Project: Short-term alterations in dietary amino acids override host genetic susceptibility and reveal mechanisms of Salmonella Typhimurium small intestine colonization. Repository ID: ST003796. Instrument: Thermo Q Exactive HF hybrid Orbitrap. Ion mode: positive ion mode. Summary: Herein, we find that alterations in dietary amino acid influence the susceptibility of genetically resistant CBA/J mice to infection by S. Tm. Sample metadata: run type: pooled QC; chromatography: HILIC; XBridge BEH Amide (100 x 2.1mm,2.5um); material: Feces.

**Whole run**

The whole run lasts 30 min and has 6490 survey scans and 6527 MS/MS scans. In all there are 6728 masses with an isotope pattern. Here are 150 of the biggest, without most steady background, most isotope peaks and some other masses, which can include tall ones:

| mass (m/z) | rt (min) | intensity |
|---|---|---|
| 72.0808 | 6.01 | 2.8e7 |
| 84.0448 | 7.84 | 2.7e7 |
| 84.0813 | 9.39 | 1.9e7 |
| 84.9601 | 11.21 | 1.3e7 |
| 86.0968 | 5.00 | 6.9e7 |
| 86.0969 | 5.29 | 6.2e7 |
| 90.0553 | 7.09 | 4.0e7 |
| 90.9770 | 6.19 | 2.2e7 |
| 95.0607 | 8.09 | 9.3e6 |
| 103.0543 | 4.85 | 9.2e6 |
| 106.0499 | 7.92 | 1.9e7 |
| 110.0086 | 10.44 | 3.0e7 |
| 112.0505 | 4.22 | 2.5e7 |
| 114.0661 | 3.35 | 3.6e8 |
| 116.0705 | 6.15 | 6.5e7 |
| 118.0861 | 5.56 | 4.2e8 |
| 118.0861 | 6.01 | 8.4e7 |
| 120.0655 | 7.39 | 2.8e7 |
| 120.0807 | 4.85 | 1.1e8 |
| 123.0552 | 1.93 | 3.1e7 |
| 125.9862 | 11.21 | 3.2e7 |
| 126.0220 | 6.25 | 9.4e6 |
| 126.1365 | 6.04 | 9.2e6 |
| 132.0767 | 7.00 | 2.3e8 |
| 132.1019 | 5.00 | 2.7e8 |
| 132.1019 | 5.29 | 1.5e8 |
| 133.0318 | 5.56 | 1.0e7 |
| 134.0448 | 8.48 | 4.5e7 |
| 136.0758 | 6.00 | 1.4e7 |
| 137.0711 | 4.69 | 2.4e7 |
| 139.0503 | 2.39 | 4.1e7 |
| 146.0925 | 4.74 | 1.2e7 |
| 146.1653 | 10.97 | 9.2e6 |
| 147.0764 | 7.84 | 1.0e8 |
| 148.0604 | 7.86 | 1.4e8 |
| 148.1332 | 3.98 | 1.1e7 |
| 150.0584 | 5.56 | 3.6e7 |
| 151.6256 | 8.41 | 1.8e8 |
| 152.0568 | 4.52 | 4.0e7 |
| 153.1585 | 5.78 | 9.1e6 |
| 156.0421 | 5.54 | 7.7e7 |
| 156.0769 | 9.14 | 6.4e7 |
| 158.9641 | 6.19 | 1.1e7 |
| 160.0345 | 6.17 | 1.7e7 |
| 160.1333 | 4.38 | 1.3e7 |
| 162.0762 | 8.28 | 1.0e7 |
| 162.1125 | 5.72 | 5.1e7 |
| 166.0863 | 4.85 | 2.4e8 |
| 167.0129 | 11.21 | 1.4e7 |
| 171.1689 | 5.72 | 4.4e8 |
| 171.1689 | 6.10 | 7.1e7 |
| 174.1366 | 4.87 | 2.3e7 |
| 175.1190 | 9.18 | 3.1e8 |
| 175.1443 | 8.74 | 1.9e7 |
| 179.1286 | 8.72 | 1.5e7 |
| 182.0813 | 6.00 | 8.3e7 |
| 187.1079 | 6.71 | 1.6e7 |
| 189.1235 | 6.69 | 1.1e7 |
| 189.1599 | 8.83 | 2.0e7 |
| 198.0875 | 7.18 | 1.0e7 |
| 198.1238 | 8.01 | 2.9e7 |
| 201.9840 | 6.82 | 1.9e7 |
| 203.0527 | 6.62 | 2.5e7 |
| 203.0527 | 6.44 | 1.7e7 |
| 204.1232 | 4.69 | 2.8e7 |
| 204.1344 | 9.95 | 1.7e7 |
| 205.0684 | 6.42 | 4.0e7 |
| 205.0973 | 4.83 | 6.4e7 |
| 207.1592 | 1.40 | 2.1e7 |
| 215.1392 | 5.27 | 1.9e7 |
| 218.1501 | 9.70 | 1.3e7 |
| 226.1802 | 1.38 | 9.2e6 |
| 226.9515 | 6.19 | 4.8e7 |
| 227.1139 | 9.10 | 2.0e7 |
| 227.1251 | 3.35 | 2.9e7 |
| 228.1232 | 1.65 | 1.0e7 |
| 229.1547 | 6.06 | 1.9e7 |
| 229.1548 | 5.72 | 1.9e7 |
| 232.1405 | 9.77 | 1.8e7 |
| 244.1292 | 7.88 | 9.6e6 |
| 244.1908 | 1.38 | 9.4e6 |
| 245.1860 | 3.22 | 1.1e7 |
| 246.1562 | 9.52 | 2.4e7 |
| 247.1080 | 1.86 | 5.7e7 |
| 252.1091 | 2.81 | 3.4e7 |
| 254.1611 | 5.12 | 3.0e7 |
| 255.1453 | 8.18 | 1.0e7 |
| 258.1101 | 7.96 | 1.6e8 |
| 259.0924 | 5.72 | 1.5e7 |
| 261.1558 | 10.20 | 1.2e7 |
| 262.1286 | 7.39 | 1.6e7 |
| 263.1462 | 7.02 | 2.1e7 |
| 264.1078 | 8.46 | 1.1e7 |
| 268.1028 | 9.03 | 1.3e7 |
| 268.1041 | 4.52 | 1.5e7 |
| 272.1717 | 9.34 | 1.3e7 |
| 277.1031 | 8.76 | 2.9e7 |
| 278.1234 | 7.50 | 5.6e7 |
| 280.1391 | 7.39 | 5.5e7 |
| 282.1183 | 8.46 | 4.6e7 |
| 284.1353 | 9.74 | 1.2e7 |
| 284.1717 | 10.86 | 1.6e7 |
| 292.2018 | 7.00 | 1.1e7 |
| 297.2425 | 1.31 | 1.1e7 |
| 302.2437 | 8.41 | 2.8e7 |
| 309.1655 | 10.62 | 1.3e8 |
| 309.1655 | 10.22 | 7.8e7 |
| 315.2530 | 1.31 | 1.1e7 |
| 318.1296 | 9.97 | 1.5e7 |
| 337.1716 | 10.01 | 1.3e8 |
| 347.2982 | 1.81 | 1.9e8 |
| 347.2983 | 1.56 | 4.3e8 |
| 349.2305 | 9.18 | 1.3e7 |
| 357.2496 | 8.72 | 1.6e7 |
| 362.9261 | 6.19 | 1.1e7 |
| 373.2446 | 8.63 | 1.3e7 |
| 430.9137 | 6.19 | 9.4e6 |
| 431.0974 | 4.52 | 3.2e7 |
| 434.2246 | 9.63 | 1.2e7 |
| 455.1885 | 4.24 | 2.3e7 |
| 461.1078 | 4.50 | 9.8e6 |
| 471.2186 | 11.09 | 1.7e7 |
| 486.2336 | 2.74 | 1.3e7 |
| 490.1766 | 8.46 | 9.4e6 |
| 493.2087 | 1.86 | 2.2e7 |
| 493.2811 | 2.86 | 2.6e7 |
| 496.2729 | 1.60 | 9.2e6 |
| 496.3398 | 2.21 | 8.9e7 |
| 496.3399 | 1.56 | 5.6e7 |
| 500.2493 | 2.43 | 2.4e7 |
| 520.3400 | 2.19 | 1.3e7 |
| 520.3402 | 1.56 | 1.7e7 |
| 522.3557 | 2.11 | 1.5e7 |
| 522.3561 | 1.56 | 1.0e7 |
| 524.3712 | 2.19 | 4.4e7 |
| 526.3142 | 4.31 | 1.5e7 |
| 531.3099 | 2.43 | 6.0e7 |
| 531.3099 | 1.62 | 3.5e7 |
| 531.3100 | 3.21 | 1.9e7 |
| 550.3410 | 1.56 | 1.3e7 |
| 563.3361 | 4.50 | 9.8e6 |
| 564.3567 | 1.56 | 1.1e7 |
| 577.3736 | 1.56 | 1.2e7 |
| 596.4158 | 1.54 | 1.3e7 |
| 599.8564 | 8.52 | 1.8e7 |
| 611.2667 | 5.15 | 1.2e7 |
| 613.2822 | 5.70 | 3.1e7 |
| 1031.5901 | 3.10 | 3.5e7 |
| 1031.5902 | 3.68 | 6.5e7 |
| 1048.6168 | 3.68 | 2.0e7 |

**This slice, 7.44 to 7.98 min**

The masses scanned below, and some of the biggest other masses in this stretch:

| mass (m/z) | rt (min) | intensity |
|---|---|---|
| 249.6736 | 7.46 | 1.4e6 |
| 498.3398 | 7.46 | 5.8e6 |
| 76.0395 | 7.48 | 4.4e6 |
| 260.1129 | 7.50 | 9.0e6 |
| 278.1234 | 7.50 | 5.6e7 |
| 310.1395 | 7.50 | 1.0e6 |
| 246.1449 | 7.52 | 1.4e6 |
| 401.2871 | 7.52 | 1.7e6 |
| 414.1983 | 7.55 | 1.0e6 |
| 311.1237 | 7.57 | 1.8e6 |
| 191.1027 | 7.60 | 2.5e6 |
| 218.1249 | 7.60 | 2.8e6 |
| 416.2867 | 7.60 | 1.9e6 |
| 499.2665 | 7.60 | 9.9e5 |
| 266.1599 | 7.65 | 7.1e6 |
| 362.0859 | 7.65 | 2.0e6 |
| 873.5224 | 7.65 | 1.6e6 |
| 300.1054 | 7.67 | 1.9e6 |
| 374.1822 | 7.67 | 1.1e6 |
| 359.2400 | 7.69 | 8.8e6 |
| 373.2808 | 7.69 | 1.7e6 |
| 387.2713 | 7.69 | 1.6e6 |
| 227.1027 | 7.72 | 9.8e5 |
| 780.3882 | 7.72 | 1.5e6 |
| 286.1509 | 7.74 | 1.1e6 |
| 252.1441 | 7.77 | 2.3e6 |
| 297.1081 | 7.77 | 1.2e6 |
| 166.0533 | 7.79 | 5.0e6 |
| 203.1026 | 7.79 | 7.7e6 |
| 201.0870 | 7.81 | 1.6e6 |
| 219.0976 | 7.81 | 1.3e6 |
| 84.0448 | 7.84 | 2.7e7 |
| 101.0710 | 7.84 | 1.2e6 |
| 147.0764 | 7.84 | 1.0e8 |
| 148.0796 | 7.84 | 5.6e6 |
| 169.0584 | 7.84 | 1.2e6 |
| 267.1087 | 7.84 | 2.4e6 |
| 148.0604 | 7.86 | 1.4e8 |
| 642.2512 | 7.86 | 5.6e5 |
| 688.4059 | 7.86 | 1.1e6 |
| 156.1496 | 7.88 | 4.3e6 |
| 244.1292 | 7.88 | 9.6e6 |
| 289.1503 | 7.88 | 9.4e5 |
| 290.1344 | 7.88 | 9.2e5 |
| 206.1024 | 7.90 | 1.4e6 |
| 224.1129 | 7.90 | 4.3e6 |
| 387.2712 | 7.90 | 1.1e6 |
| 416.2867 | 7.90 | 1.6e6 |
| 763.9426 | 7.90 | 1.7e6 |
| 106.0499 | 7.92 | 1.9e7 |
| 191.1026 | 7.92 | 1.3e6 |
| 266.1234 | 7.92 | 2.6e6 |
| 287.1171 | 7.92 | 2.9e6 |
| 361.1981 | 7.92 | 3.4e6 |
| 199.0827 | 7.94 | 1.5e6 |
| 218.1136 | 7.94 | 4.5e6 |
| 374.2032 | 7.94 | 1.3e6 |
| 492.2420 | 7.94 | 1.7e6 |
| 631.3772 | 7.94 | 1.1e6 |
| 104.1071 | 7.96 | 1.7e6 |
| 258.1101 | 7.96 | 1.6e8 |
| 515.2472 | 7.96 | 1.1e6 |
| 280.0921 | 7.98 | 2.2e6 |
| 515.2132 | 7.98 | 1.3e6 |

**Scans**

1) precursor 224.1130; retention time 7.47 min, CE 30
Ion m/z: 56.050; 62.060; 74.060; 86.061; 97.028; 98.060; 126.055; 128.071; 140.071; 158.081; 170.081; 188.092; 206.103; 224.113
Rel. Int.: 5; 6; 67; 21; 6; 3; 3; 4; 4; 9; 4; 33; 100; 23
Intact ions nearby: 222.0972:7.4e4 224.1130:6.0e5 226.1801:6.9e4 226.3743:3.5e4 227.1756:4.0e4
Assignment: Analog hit: a known compound | CC(NC(C=O)C(O)C(O)C(O)CO)C(O)O | [M+H]+ | delta -30.0106 | -CH2O. Ion C8H18NO6+, neutral C8H17NO6. The scaffold is a hypothesis.
Assigned peaks: 62.060: C2H8NO+ (C6H10O5 lost); 74.060: C3H8NO+ (C5H10O5 lost); 86.061: C4H8NO+ (C4H10O5 lost); 97.028: C5H5O2+; 98.060: C5H8NO+; 126.055: C6H8NO2+; 128.071: C6H10NO2+; 140.071: C7H10NO2+; 158.081: C7H12NO3+; 170.081: C8H12NO3+ (3 H2O lost); 188.092: C8H14NO4+ (2 H2O lost); 206.103: C8H16NO5+ (H2O lost); 224.113: C8H18NO6+ precursor

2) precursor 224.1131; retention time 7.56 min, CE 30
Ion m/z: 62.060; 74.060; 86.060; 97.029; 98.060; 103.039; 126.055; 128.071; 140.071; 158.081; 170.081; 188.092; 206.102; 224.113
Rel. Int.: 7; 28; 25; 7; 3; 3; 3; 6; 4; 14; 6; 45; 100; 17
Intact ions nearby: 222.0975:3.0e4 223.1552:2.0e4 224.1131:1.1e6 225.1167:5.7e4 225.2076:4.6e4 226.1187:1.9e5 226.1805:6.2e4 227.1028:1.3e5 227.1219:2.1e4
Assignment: Level 3: related to the [M+H]+ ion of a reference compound, CC(NC(C=O)C(O)C(O)C(O)CO)C(O)O, with -CH2O (-30.0106 Da). Formula C8H17NO6, [M+H]+.
Assigned peaks: 62.060: C2H8NO+ (C6H10O5 lost); 74.060: C3H8NO+ (C5H10O5 lost); 86.060: C4H8NO+ (C4H10O5 lost); 97.029: C5H5O2+; 98.060: C5H8NO+; 103.039: C4H7O3+ (C4H11NO3 lost); 126.055: C6H8NO2+; 128.071: C6H10NO2+; 140.071: C7H10NO2+; 158.081: C7H12NO3+; 170.081: C8H12NO3+ (3 H2O lost); 188.092: C8H14NO4+ (2 H2O lost); 206.102: C8H16NO5+ (H2O lost); 224.113: C8H18NO6+ precursor

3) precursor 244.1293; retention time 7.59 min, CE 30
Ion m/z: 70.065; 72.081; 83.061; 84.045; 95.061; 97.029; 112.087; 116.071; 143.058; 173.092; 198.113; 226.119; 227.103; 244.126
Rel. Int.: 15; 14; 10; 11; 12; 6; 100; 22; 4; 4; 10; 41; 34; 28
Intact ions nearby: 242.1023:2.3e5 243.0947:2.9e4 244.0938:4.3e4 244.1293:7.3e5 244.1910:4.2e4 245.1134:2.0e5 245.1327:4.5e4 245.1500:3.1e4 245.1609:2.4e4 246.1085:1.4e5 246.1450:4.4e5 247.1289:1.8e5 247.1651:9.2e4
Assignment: Ion formula C10H18N3O4+; adduct and structure open. Confidence 0.95.
Assigned peaks: 70.065: C4H8N+ (C6H10N2O4 lost); 72.081: C4H10N+ (C6H8N2O4 lost); 83.061: C4H7N2+ (C6H11NO4 lost); 84.045: C4H6NO+ (C6H12N2O3 lost); 95.061: C5H7N2+ (C5H11NO4 lost); 97.029: C5H5O2+ (C5H13N3O2 lost); 112.087: C5H10N3+ (C5H8O4 lost); 116.071: C5H10NO2+ (C5H8N2O2 lost); 173.092: C7H13N2O3+ (C3H5NO lost); 226.119: C10H16N3O3+ (H2O lost); 227.103: C10H15N2O4+ (NH3 lost)

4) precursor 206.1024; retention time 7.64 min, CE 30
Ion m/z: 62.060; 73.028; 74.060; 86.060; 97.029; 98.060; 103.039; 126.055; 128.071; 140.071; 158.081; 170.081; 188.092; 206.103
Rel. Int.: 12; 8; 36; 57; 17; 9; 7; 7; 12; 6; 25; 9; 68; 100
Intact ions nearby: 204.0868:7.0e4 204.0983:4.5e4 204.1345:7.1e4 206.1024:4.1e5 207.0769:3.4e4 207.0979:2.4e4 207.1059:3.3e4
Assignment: Appears at about the same time as scan 1, and together they fit one molecule, C8H17NO6, as [M+H]+ there and [M+H-H2O]+ here. So this ion is probably C8H16NO5+.
Assigned peaks: 62.060: C2H8NO+ (C6H8O4 lost); 73.028: C3H5O2+ (C5H11NO3 lost); 74.060: C3H8NO+ (C5H8O4 lost); 86.060: C4H8NO+ (C4H8O4 lost); 97.029: C5H5O2+; 98.060: C5H8NO+ (C3H8O4 lost); 103.039: C4H7O3+ (C4H9NO2 lost); 126.055: C6H8NO2+; 128.071: C6H10NO2+ (C2H6O3 lost); 140.071: C7H10NO2+; 158.081: C7H12NO3+ (CH4O2 lost); 170.081: C8H12NO3+ (2 H2O lost); 188.092: C8H14NO4+ (H2O lost); 206.103: C8H16NO5+ precursor

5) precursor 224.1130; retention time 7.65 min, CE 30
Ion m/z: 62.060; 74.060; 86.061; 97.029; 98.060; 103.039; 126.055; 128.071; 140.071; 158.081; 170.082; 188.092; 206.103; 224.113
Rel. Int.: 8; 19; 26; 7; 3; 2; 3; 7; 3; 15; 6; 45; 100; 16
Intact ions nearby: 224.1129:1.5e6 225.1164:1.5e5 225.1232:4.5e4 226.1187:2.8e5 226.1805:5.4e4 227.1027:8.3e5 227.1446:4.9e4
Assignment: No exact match. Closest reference: a known compound, CC(NC(C=O)C(O)C(O)C(O)CO)C(O)O ([M+H]+ 254.1234), shifted by -30.0106 (-CH2O). Likely C8H17NO6, observed as [M+H]+.
Assigned peaks: 62.060: C2H8NO+ (C6H10O5 lost); 74.060: C3H8NO+ (C5H10O5 lost); 86.061: C4H8NO+ (C4H10O5 lost); 97.029: C5H5O2+; 98.060: C5H8NO+; 103.039: C4H7O3+ (C4H11NO3 lost); 126.055: C6H8NO2+; 128.071: C6H10NO2+; 140.071: C7H10NO2+; 158.081: C7H12NO3+; 170.082: C8H12NO3+ (3 H2O lost); 188.092: C8H14NO4+ (2 H2O lost); 206.103: C8H16NO5+ (H2O lost); 224.113: C8H18NO6+ precursor

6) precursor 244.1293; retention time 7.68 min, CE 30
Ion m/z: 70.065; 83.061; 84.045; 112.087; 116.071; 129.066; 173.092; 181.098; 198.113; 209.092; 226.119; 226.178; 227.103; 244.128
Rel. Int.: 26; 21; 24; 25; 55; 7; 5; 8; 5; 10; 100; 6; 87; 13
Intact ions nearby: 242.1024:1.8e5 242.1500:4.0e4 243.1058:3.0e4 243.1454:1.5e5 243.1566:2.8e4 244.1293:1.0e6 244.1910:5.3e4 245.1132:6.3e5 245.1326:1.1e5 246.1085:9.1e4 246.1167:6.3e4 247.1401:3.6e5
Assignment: Ion formula C10H18N3O4+; adduct and structure open. Confidence 1.00. Class: Carboxylic acids and derivatives.
Assigned peaks: 70.065: C4H8N+ (C6H10N2O4 lost); 83.061: C4H7N2+ (C6H11NO4 lost); 84.045: C4H6NO+ (C6H12N2O3 lost); 112.087: C5H10N3+ (C5H8O4 lost); 116.071: C5H10NO2+ (C5H8N2O2 lost); 129.066: C5H9N2O2+ (C5H9NO2 lost); 173.092: C7H13N2O3+ (C3H5NO lost); 181.098: C9H13N2O2+ (CH5NO2 lost); 209.092: C10H13N2O3+ (H2O + NH3 lost); 226.119: C10H16N3O3+ (H2O lost); 227.103: C10H15N2O4+ (NH3 lost); 244.128: C10H18N3O4+ precursor

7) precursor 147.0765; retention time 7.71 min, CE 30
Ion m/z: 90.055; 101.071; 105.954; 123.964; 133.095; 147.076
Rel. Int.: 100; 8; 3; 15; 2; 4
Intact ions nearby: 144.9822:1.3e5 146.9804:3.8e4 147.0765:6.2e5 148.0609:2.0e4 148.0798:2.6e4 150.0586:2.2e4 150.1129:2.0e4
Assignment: Ion formula C5H11N2O3+; adduct and structure open. Confidence 1.00. Class: Carboxylic acids and derivatives.
Assigned peaks: 90.055: C3H8NO2+ (C2H3NO lost); 101.071: C4H9N2O+ (CH2O2 lost); 147.076: C5H11N2O3+ precursor

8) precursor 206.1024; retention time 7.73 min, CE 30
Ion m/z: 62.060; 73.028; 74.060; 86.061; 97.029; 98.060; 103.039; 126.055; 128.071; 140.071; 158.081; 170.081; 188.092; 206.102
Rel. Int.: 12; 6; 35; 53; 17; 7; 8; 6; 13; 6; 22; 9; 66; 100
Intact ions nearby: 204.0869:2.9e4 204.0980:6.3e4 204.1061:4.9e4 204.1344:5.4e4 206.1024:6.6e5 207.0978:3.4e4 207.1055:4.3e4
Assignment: This mass peaks at the same time as that of scan 1, and together they fit one molecule, C8H17NO6, as [M+H]+ there and [M+H-H2O]+ here. The ion is then C8H16NO5+.
Assigned peaks: 62.060: C2H8NO+ (C6H8O4 lost); 73.028: C3H5O2+ (C5H11NO3 lost); 74.060: C3H8NO+ (C5H8O4 lost); 86.061: C4H8NO+ (C4H8O4 lost); 97.029: C5H5O2+; 98.060: C5H8NO+ (C3H8O4 lost); 103.039: C4H7O3+ (C4H9NO2 lost); 126.055: C6H8NO2+; 128.071: C6H10NO2+ (C2H6O3 lost); 140.071: C7H10NO2+; 158.081: C7H12NO3+ (CH4O2 lost); 170.081: C8H12NO3+ (2 H2O lost); 188.092: C8H14NO4+ (H2O lost); 206.102: C8H16NO5+ precursor

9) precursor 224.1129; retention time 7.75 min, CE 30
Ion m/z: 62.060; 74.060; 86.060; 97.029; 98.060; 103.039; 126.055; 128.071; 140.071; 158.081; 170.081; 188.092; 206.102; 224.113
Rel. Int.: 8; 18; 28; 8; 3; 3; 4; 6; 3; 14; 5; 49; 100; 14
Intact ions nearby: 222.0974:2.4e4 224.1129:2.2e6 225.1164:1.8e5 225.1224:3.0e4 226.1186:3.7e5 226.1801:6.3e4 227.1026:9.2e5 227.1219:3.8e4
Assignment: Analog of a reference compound (CC(NC(C=O)C(O)C(O)C(O)CO)C(O)O); mass difference -30.0106, -CH2O. Likely C8H17NO6, observed as [M+H]+.
Assigned peaks: 62.060: C2H8NO+ (C6H10O5 lost); 74.060: C3H8NO+ (C5H10O5 lost); 86.060: C4H8NO+ (C4H10O5 lost); 97.029: C5H5O2+; 98.060: C5H8NO+; 103.039: C4H7O3+ (C4H11NO3 lost); 126.055: C6H8NO2+; 128.071: C6H10NO2+; 140.071: C7H10NO2+; 158.081: C7H12NO3+; 170.081: C8H12NO3+ (3 H2O lost); 188.092: C8H14NO4+ (2 H2O lost); 206.102: C8H16NO5+ (H2O lost); 224.113: C8H18NO6+ precursor

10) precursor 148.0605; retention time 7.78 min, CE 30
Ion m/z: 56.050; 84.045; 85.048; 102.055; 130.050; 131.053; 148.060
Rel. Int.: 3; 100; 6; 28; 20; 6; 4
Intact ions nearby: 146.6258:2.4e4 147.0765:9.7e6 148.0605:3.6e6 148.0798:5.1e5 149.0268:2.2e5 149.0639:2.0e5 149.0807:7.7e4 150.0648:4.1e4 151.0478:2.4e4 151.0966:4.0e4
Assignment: [M+H]+, C5H9NO4, NC(CCC(=O)O)C(=O)O, glutamic acid [level 2]. Compound class: Carboxylic acids and derivatives.
Assigned peaks: 56.050: C3H6N+ (C2H4O4 lost); 84.045: C4H6NO+ (CH2O2 + H2O lost); 102.055: C4H8NO2+ (CH2O2 lost); 130.050: C5H8NO3+ (H2O lost); 148.060: C5H10NO4+ precursor

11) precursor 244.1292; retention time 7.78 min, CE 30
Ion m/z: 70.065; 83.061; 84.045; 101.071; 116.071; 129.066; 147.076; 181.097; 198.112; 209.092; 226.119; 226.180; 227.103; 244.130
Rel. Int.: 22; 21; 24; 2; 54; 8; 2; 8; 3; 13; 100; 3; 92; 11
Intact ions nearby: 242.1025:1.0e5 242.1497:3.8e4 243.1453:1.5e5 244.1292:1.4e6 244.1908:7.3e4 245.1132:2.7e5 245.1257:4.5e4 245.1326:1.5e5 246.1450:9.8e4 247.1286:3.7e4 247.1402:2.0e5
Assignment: Ion formula C10H18N3O4+; adduct and structure open. Confidence 1.00. Class: Carboxylic acids and derivatives.
Assigned peaks: 70.065: C4H8N+ (C6H10N2O4 lost); 83.061: C4H7N2+ (C6H11NO4 lost); 84.045: C4H6NO+ (C6H12N2O3 lost); 116.071: C5H10NO2+ (C5H8N2O2 lost); 129.066: C5H9N2O2+ (C5H9NO2 lost); 181.097: C9H13N2O2+ (CH5NO2 lost); 209.092: C10H13N2O3+ (H2O + NH3 lost); 226.119: C10H16N3O3+ (H2O lost); 227.103: C10H15N2O4+ (NH3 lost); 244.130: C10H18N3O4+ precursor

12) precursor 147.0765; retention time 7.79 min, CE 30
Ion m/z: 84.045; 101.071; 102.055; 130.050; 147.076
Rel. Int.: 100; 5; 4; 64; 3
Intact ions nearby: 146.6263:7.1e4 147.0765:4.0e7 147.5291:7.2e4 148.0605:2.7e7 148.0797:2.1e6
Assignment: Glutamine, NC(=O)CCC(N)C(=O)O; C5H10N2O3, [M+H]+. No standard was run. Confidence 0.91. Class: Carboxylic acids and derivatives.
Structure candidates for C5H10N2O3 [M+H]+, most likely first: Glutamine, NC(=O)CCC(N)C(=O)O (0.91); not listed (0.09)
Assigned peaks: 84.045: C4H6NO+ (CH5NO2 lost); 101.071: C4H9N2O+ (CH2O2 lost); 130.050: C5H8NO3+ (NH3 lost); 147.076: C5H11N2O3+ precursor

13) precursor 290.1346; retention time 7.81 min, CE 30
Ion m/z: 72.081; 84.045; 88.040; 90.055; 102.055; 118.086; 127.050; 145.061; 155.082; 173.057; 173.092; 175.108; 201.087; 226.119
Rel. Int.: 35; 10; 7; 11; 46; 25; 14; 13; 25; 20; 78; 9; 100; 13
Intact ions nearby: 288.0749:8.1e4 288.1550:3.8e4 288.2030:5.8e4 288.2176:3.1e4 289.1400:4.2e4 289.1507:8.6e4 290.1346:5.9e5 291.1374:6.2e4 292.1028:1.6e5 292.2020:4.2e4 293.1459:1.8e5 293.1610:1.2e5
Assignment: Ion C11H20N3O6+, likely [M+H]+ of C11H19N3O6; structure open. Confidence 1.00.
Assigned peaks: 72.081: C4H10N+; 84.045: C4H6NO+; 88.040: C3H6NO2+; 90.055: C3H8NO2+; 102.055: C4H8NO2+ (C7H12N2O4 lost); 118.086: C5H12NO2+ (C6H8N2O4 lost); 127.050: C5H7N2O2+ (C6H13NO4 lost); 145.061: C5H9N2O3+ (C6H11NO3 lost); 155.082: C7H11N2O2+ (C4H9NO4 lost); 173.057: C6H9N2O4+ (C5H11NO2 lost); 173.092: C7H13N2O3+ (C4H7NO3 lost); 175.108: C7H15N2O3+ (C4H5NO3 lost); 201.087: C8H13N2O4+ (C3H7NO2 lost); 226.119: C10H16N3O3+ (CH2O2 + H2O lost)

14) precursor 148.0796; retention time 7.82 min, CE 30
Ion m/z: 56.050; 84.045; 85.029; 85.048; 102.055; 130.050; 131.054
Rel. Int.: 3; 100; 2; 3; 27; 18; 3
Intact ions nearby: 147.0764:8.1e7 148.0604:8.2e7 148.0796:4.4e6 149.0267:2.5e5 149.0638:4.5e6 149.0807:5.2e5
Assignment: [M+H]+ of C5H10N2O3, probably Glutamine, NC(=O)CCC(N)C(=O)O. Confidence 0.85. Class: Carboxylic acids and derivatives. What was isolated is the M+1 isotope of that ion. The spectrum may be mixed.

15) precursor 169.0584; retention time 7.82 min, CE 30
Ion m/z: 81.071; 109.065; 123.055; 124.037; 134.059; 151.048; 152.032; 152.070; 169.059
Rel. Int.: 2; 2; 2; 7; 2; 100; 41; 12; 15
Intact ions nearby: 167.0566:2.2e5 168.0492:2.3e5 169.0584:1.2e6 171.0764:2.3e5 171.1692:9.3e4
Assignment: Comes out with scan 12, and the two masses fit one molecule, C5H10N2O3, as [M+H]+ there and [M+Na]+ here. Glutamine, NC(=O)CCC(N)C(=O)O; C5H10N2O3, [M+Na]+. No standard was run. Confidence 0.93. Class: Carboxylic acids and derivatives.
Structure candidates for C5H10N2O3 [M+Na]+, most likely first: Glutamine, NC(=O)CCC(N)C(=O)O (0.93); not listed (0.07)
Assigned peaks: 124.037: C4H7NNaO2+ (CH3NO lost); 151.048: C5H8N2NaO2+ (H2O lost); 152.032: C5H7NNaO3+ (NH3 lost); 169.059: C5H10N2NaO3+ precursor

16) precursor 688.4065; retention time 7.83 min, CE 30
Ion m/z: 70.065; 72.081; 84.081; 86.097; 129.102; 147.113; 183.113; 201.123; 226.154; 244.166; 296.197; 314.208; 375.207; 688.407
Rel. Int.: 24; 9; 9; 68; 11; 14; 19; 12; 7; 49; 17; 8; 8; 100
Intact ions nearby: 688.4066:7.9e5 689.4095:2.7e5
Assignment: Tentative composition C31H58N7O8S+. Confidence 0.71.
Structure candidates for C31H57N7O8S [M+H]+, most likely first: CCC(C)C(NC(=O)C(NC(=O)C(N)C(C)C)C(C)O)C(=O)NC(CCSC)C(=O)N1CCCC1C(=O)NC(CCCCN)C(=O)O (0.21); not listed (0.79)
Assigned peaks: 70.065: C4H8N+; 72.081: C4H10N+; 84.081: C5H10N+; 86.097: C5H12N+; 129.102: C6H13N2O+; 147.113: C6H15N2O2+; 183.113: C9H15N2O2+; 201.123: C9H17N2O3+; 226.154: C11H20N3O2+; 244.166: C11H22N3O3+; 296.197: C15H26N3O3+; 688.407: C31H58N7O8S+ precursor

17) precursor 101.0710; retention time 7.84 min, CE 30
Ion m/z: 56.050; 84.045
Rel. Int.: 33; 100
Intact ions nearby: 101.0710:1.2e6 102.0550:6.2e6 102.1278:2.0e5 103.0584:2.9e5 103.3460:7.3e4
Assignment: Ion formula C4H9N2O+; adduct and structure open. Confidence 1.00.
Assigned peaks: 56.050: C3H6N+ (CH3NO lost); 84.045: C4H6NO+ (NH3 lost)

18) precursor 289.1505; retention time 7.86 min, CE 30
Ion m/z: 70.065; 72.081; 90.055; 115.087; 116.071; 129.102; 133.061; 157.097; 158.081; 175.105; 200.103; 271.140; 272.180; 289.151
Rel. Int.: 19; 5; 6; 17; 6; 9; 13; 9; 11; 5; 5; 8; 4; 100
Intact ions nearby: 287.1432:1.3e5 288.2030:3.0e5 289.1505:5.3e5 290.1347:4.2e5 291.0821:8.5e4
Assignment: Ion C11H21N4O5+, likely [M+H]+ of C11H20N4O5; structure open. Confidence 0.96.
Assigned peaks: 70.065: C4H8N+; 72.081: C4H10N+; 90.055: C3H8NO2+ (C8H13N3O3 lost); 115.087: C5H11N2O+ (C6H10N2O4 lost); 116.071: C5H10NO2+ (C6H11N3O3 lost); 129.102: C6H13N2O+ (C5H8N2O4 lost); 133.061: C4H9N2O3+ (C7H12N2O2 lost); 157.097: C7H13N2O2+ (C4H8N2O3 lost); 158.081: C7H12NO3+ (C4H9N3O2 lost); 200.103: C8H14N3O3+ (C3H7NO2 lost); 271.140: C11H19N4O4+ (H2O lost); 289.151: C11H21N4O5+ precursor

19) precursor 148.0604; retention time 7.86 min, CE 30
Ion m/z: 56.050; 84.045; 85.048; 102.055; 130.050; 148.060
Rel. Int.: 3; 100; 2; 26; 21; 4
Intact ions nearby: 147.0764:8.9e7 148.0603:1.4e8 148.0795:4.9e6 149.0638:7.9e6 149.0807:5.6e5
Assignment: glutamic acid, C5H9NO4, [M+H]+, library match (level 2). SMILES OC(=O)CCC(N)C(=O)O. (Organic acids and derivatives > Carboxylic acids and derivatives).
Assigned peaks: 56.050: C3H6N+ (C2H4O4 lost); 84.045: C4H6NO+ (CH2O2 + H2O lost); 102.055: C4H8NO2+ (CH2O2 lost); 130.050: C5H8NO3+ (H2O lost); 148.060: C5H10NO4+ precursor

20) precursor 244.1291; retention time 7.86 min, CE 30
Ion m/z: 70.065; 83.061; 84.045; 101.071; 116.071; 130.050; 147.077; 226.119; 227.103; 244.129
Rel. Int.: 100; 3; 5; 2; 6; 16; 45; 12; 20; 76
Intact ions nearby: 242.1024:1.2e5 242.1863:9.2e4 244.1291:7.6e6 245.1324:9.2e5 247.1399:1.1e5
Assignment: [M+H]+ of C10H17N3O4; probably Pro-Gln, NC(=O)CCC(NC(=O)C1CCCN1)C(=O)O or a near isomer. Confidence 0.83. Class: Carboxylic acids and derivatives.
Assigned peaks: 70.065: C4H8N+ (C6H10N2O4 lost); 84.045: C4H6NO+ (C6H12N2O3 lost); 116.071: C5H10NO2+ (C5H8N2O2 lost); 130.050: C5H8NO3+ (C5H10N2O lost); 147.077: C5H11N2O3+ (C5H7NO lost); 226.119: C10H16N3O3+ (H2O lost); 227.103: C10H15N2O4+ (NH3 lost); 244.129: C10H18N3O4+ precursor

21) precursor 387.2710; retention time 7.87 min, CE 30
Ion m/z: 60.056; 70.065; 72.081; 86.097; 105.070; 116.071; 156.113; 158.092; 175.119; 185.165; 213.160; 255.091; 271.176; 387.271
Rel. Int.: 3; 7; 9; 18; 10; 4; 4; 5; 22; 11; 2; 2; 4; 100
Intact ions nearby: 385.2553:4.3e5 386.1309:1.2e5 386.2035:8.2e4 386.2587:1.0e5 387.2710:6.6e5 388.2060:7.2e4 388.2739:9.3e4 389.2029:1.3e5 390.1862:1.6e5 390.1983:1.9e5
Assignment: Tentatively VIR, CCC(C)C(NC(=O)C(N)C(C)C)C(=O)NC(CCCN=C(N)N)C(=O)O or a related isomer (C17H34N6O4, [M+H]+). Confidence 0.52. Class: Polypeptides.
Structure candidates for C17H34N6O4 [M+H]+, most likely first: VIR, CCC(C)C(NC(=O)C(N)C(C)C)C(=O)NC(CCCN=C(N)N)C(=O)O (0.18); valylleucylarginine, CC(C)CC(NC(=O)C(N)C(C)C)C(=O)NC(CCCN=C(N)N)C(=O)O (0.10); not listed (0.72)
Assigned peaks: 70.065: C4H8N+; 72.081: C4H10N+; 86.097: C5H12N+; 105.070: C8H9+; 116.071: C5H10NO2+; 156.113: C7H14N3O+; 158.092: C6H12N3O2+; 175.119: C6H15N4O2+; 185.165: C10H21N2O+; 213.160: C11H21N2O2+ (C6H14N4O2 lost); 271.176: C12H23N4O3+ (C5H12N2O lost); 387.271: C17H35N6O4+ precursor

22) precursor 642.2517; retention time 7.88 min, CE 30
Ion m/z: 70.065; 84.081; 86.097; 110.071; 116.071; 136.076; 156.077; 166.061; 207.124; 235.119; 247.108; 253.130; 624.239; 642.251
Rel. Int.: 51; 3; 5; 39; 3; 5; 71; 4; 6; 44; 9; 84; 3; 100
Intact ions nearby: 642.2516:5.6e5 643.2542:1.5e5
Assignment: Ion C29H36N7O10+, likely [M+H]+ of C29H35N7O10; structure open. Confidence 0.97. Class: Polypeptides.
Structure candidates for C29H35N7O10 [M+H]+, most likely first: O=C(O)CC(NC(=O)C(Cc1ccc(O)cc1)NC(=O)C1CCC(=O)N1)C(=O)N1CCCC1C(=O)NC(Cc1cnc[nH]1)C(=O)O (in silico) (0.15); O=C(O)CC(NC(=O)C1CCC(=O)N1)C(=O)NC(Cc1ccc(O)cc1)C(=O)N1CCCC1C(=O)NC(Cc1cnc[nH]1)C(=O)O (in silico) (0.08); not listed (0.77)
Assigned peaks: 70.065: C4H8N+; 86.097: C5H12N+; 110.071: C5H8N3+; 136.076: C8H10NO+; 156.077: C6H10N3O2+; 166.061: C7H8N3O2+; 207.124: C10H15N4O+; 247.108: C13H15N2O3+; 253.130: C11H17N4O3+; 642.251: C29H36N7O10+ precursor

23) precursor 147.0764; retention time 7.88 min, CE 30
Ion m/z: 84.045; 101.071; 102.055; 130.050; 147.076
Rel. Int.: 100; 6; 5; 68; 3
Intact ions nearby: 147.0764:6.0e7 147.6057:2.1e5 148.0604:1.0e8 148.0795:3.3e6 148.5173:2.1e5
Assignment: Glutamine, NC(=O)CCC(N)C(=O)O; C5H10N2O3, [M+H]+. No standard was run. Confidence 0.91. Class: Carboxylic acids and derivatives.
Structure candidates for C5H10N2O3 [M+H]+, most likely first: Glutamine, NC(=O)CCC(N)C(=O)O (0.91); not listed (0.09)
Assigned peaks: 84.045: C4H6NO+ (CH5NO2 lost); 101.071: C4H9N2O+ (CH2O2 lost); 102.055: C4H8NO2+ (CH3NO lost); 130.050: C5H8NO3+ (NH3 lost); 147.076: C5H11N2O3+ precursor

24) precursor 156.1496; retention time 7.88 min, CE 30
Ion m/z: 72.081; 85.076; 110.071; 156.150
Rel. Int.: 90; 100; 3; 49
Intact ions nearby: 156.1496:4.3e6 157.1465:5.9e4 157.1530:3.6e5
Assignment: Ion C8H18N3+, likely [M+H]+ of C8H17N3; structure open. Confidence 0.96.
Assigned peaks: 72.081: C4H10N+ (C4H8N2 lost); 85.076: C4H9N2+ (C4H9N lost); 156.150: C8H18N3+ precursor

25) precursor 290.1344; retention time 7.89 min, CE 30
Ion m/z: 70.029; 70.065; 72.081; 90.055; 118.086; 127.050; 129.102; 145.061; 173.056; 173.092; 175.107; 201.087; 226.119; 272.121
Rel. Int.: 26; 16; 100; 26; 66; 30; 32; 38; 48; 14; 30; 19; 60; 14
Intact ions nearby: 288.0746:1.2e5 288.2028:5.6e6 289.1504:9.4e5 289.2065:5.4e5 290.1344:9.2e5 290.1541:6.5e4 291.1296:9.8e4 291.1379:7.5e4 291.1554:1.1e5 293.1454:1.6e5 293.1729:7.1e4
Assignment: Ion C11H20N3O6+, likely [M+H]+ of C11H19N3O6; structure open. Confidence 0.97.
Structure candidates for C11H19N3O6 [M+H]+, most likely first: Asp-Gly-Val, CC(C)C(NC(=O)CNC(=O)C(N)CC(=O)O)C(=O)O (0.14); CC(C)C(NC(=O)CNC(=O)CC(N)C(=O)O)C(=O)O (in silico) (0.04); not listed (0.82)
Assigned peaks: 70.029: C3H4NO+; 70.065: C4H8N+; 72.081: C4H10N+; 90.055: C3H8NO2+; 118.086: C5H12NO2+ (C6H8N2O4 lost); 127.050: C5H7N2O2+ (C6H13NO4 lost); 129.102: C6H13N2O+ (C5H7NO5 lost); 145.061: C5H9N2O3+ (C6H11NO3 lost); 173.056: C6H9N2O4+ (C5H11NO2 lost); 173.092: C7H13N2O3+ (C4H7NO3 lost); 175.107: C7H15N2O3+ (C4H5NO3 lost); 201.087: C8H13N2O4+ (C3H7NO2 lost); 226.119: C10H16N3O3+ (CH2O2 + H2O lost)

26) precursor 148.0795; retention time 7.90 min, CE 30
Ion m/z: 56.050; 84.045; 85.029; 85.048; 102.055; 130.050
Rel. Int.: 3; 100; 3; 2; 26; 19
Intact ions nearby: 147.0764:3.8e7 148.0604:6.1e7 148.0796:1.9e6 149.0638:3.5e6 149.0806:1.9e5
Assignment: [M+H]+ of C5H10N2O3, probably Glutamine, NC(=O)CCC(N)C(=O)O. Confidence 0.85. Class: Carboxylic acids and derivatives. What was isolated is the M+1 isotope of that ion. The spectrum may be mixed.

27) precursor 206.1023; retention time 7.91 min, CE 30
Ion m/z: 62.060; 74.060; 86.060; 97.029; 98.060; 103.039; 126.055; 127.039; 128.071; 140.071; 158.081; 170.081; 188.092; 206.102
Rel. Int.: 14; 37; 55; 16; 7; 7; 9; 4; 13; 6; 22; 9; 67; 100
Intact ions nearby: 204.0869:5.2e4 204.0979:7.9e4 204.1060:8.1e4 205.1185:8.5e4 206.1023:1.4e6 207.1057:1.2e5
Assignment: This mass peaks at the same time as that of scan 1, and together they fit one molecule, C8H17NO6, as [M+H]+ there and [M+H-H2O]+ here. That would make the ion C8H16NO5+.
Assigned peaks: 62.060: C2H8NO+ (C6H8O4 lost); 74.060: C3H8NO+ (C5H8O4 lost); 86.060: C4H8NO+ (C4H8O4 lost); 97.029: C5H5O2+; 98.060: C5H8NO+ (C3H8O4 lost); 103.039: C4H7O3+ (C4H9NO2 lost); 126.055: C6H8NO2+; 127.039: C6H7O3+; 128.071: C6H10NO2+ (C2H6O3 lost); 140.071: C7H10NO2+; 158.081: C7H12NO3+ (CH4O2 lost); 170.081: C8H12NO3+ (2 H2O lost); 188.092: C8H14NO4+ (H2O lost); 206.102: C8H16NO5+ precursor

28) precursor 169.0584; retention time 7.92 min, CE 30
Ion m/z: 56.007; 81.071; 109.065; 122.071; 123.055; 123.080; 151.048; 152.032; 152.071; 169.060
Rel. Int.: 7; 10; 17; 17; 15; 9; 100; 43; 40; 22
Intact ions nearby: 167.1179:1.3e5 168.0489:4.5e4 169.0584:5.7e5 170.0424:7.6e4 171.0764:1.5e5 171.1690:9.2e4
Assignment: Elutes with scan 12, and together they fit one molecule, C5H10N2O3, as [M+H]+ there and [M+Na]+ here. [M+Na]+ of C5H10N2O3, probably Glutamine, NC(=O)CCC(N)C(=O)O. Confidence 0.87. Class: Carboxylic acids and derivatives. A better scan would help confirm this.
Structure candidates for C5H10N2O3 [M+Na]+, most likely first: Glutamine, NC(=O)CCC(N)C(=O)O (0.87); not listed (0.13)
Assigned peaks: 151.048: C5H8N2NaO2+ (H2O lost); 152.032: C5H7NNaO3+ (NH3 lost); 169.060: C5H10N2NaO3+ precursor

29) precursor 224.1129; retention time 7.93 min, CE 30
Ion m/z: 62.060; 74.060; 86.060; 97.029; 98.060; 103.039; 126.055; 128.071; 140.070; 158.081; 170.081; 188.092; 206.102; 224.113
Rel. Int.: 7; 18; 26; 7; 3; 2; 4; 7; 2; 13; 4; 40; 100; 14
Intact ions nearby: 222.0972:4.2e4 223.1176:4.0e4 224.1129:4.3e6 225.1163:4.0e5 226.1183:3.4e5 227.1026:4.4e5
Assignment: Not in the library, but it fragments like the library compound (CC(NC(C=O)C(O)C(O)C(O)CO)C(O)O) offset by -30.0106 = -CH2O. So [M+H]+ of C8H17NO6.
Assigned peaks: 62.060: C2H8NO+ (C6H10O5 lost); 74.060: C3H8NO+ (C5H10O5 lost); 86.060: C4H8NO+ (C4H10O5 lost); 97.029: C5H5O2+; 98.060: C5H8NO+; 103.039: C4H7O3+ (C4H11NO3 lost); 126.055: C6H8NO2+; 128.071: C6H10NO2+; 140.070: C7H10NO2+; 158.081: C7H12NO3+; 170.081: C8H12NO3+ (3 H2O lost); 188.092: C8H14NO4+ (2 H2O lost); 206.102: C8H16NO5+ (H2O lost); 224.113: C8H18NO6+ precursor

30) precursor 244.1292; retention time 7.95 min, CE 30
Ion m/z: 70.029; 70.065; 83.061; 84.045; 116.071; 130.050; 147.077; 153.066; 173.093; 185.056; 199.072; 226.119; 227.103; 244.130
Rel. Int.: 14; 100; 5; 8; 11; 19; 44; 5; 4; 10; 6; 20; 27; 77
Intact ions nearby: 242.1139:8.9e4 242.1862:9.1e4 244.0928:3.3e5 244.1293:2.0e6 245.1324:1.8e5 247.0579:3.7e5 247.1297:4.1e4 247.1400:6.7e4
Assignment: [M+H]+ of C10H17N3O4; probably Pro-Gln, NC(=O)CCC(NC(=O)C1CCCN1)C(=O)O or a near isomer. Confidence 0.80. Class: Carboxylic acids and derivatives.
Assigned peaks: 70.029: C3H4NO+ (C7H14N2O3 lost); 70.065: C4H8N+ (C6H10N2O4 lost); 83.061: C4H7N2+ (C6H11NO4 lost); 84.045: C4H6NO+ (C6H12N2O3 lost); 116.071: C5H10NO2+ (C5H8N2O2 lost); 130.050: C5H8NO3+ (C5H10N2O lost); 147.077: C5H11N2O3+ (C5H7NO lost); 153.066: C7H9N2O2+ (C3H9NO2 lost); 173.093: C7H13N2O3+ (C3H5NO lost); 185.056: C7H9N2O4+ (C3H9N lost); 199.072: C8H11N2O4+ (C2H7N lost); 226.119: C10H16N3O3+ (H2O lost); 227.103: C10H15N2O4+ (NH3 lost); 244.130: C10H18N3O4+ precursor

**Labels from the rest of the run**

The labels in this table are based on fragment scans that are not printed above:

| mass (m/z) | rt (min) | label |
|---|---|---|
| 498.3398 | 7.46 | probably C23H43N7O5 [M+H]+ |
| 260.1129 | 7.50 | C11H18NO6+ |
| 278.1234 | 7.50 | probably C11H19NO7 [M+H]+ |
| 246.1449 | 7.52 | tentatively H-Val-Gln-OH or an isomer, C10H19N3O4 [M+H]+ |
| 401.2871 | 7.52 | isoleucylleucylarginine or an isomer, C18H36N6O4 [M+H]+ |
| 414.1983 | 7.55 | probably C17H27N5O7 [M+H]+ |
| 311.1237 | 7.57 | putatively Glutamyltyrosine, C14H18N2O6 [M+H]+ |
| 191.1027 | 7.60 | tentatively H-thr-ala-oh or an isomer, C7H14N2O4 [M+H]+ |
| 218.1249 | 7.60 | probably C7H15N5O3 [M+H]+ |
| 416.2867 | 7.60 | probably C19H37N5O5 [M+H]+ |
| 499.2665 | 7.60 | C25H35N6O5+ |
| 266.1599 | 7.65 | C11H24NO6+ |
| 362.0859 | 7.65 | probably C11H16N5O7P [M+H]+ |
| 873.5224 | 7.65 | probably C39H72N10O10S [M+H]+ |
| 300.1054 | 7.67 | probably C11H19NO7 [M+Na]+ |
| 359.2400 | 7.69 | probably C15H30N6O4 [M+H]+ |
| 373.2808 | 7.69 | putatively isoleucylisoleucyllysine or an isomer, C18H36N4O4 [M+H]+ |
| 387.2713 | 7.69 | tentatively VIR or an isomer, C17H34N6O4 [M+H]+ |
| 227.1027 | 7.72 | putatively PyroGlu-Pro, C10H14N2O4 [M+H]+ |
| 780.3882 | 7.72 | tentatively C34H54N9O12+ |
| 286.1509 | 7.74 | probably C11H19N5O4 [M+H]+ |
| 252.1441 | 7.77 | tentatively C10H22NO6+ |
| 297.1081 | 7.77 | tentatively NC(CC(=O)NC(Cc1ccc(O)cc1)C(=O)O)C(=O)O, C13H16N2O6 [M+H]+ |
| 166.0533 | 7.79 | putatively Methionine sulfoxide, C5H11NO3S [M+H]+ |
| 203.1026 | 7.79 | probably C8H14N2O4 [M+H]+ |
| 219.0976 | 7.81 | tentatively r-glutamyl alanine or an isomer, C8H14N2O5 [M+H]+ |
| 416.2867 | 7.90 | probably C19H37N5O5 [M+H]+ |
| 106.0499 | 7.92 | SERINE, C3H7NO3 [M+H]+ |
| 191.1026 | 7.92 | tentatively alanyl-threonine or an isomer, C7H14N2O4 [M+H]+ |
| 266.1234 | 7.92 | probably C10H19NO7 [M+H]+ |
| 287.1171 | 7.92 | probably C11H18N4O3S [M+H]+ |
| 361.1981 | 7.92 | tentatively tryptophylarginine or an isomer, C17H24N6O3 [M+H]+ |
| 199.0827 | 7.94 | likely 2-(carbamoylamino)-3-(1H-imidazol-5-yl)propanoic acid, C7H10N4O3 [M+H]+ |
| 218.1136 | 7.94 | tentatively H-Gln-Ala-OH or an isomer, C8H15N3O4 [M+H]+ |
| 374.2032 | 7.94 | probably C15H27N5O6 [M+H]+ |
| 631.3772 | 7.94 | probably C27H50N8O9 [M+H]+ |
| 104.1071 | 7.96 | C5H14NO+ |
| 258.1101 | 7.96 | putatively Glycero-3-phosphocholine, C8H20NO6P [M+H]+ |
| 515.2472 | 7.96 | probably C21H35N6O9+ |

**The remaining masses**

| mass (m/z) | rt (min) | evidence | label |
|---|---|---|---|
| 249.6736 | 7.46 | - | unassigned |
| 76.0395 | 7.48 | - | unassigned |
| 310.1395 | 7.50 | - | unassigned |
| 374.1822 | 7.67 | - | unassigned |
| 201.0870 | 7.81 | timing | probably [M+H-H2O]+ of the molecule that gives 219.0976 (tentatively r-glutamyl alanine or an isomer) |
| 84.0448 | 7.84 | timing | probably an in-source fragment of the molecule that gives 148.0604 (putatively glutamic acid) |
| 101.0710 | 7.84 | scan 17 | C4H9N2O+ |
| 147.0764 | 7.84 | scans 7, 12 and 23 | Glutamine, C5H10N2O3 [M+H]+ |
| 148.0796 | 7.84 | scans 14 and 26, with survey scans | probably an isotope peak of 147.0764 |
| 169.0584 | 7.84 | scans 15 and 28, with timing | probably [M+Na]+ of the molecule that gives 147.0764 (Glutamine) |
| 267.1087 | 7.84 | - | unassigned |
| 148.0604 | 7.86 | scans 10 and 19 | putatively glutamic acid, C5H9NO4 [M+H]+ |
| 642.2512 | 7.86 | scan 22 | probably C29H35N7O10 [M+H]+ |
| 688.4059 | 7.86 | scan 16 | tentatively C31H58N7O8S+ |
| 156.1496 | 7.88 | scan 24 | probably C8H17N3 [M+H]+ |
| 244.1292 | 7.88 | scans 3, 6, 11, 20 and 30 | likely Pro-Gln or an isomer, C10H17N3O4 [M+H]+ |
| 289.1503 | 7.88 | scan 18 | probably C11H20N4O5 [M+H]+ |
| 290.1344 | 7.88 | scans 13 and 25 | probably C11H19N3O6 [M+H]+ |
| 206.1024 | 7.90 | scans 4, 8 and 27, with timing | probably [M+H-H2O]+ of the molecule that gives 224.1129 (C8H17NO6) |
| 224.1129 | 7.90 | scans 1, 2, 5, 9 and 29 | probably C8H17NO6 [M+H]+ |
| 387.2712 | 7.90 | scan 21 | tentatively VIR or an isomer, C17H34N6O4 [M+H]+ |
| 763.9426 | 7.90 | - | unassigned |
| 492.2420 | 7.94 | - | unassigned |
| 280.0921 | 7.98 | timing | probably [M+Na]+ of the molecule that gives 258.1101 (putatively Glycero-3-phosphocholine) |
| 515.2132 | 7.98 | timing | probably [2M+H]+ of the molecule that gives 258.1101 (putatively Glycero-3-phosphocholine) |

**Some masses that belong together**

- At 7.81 min, 2 masses probably come from one molecule, tentatively r-glutamyl alanine or an isomer (C8H14N2O5): 219.0976 [M+H]+ and 201.0870 [M+H-H2O]+.
- At 7.84 min, 2 masses probably come from one molecule, Glutamine (C5H10N2O3): 147.0764 [M+H]+ and 169.0584 [M+Na]+.
- At 7.86 min, 2 masses probably come from one molecule, putatively glutamic acid (C5H9NO4): 148.0604 [M+H]+ and 84.0448 fragment.
- At 7.90 min, 2 masses probably come from one molecule, C8H17NO6: 224.1129 [M+H]+ and 206.1024 [M+H-H2O]+.
- At 7.96 min, 3 masses probably come from one molecule, putatively Glycero-3-phosphocholine (C8H20NO6P): 258.1101 [M+H]+, 280.0921 [M+Na]+ and 515.2132 [2M+H]+.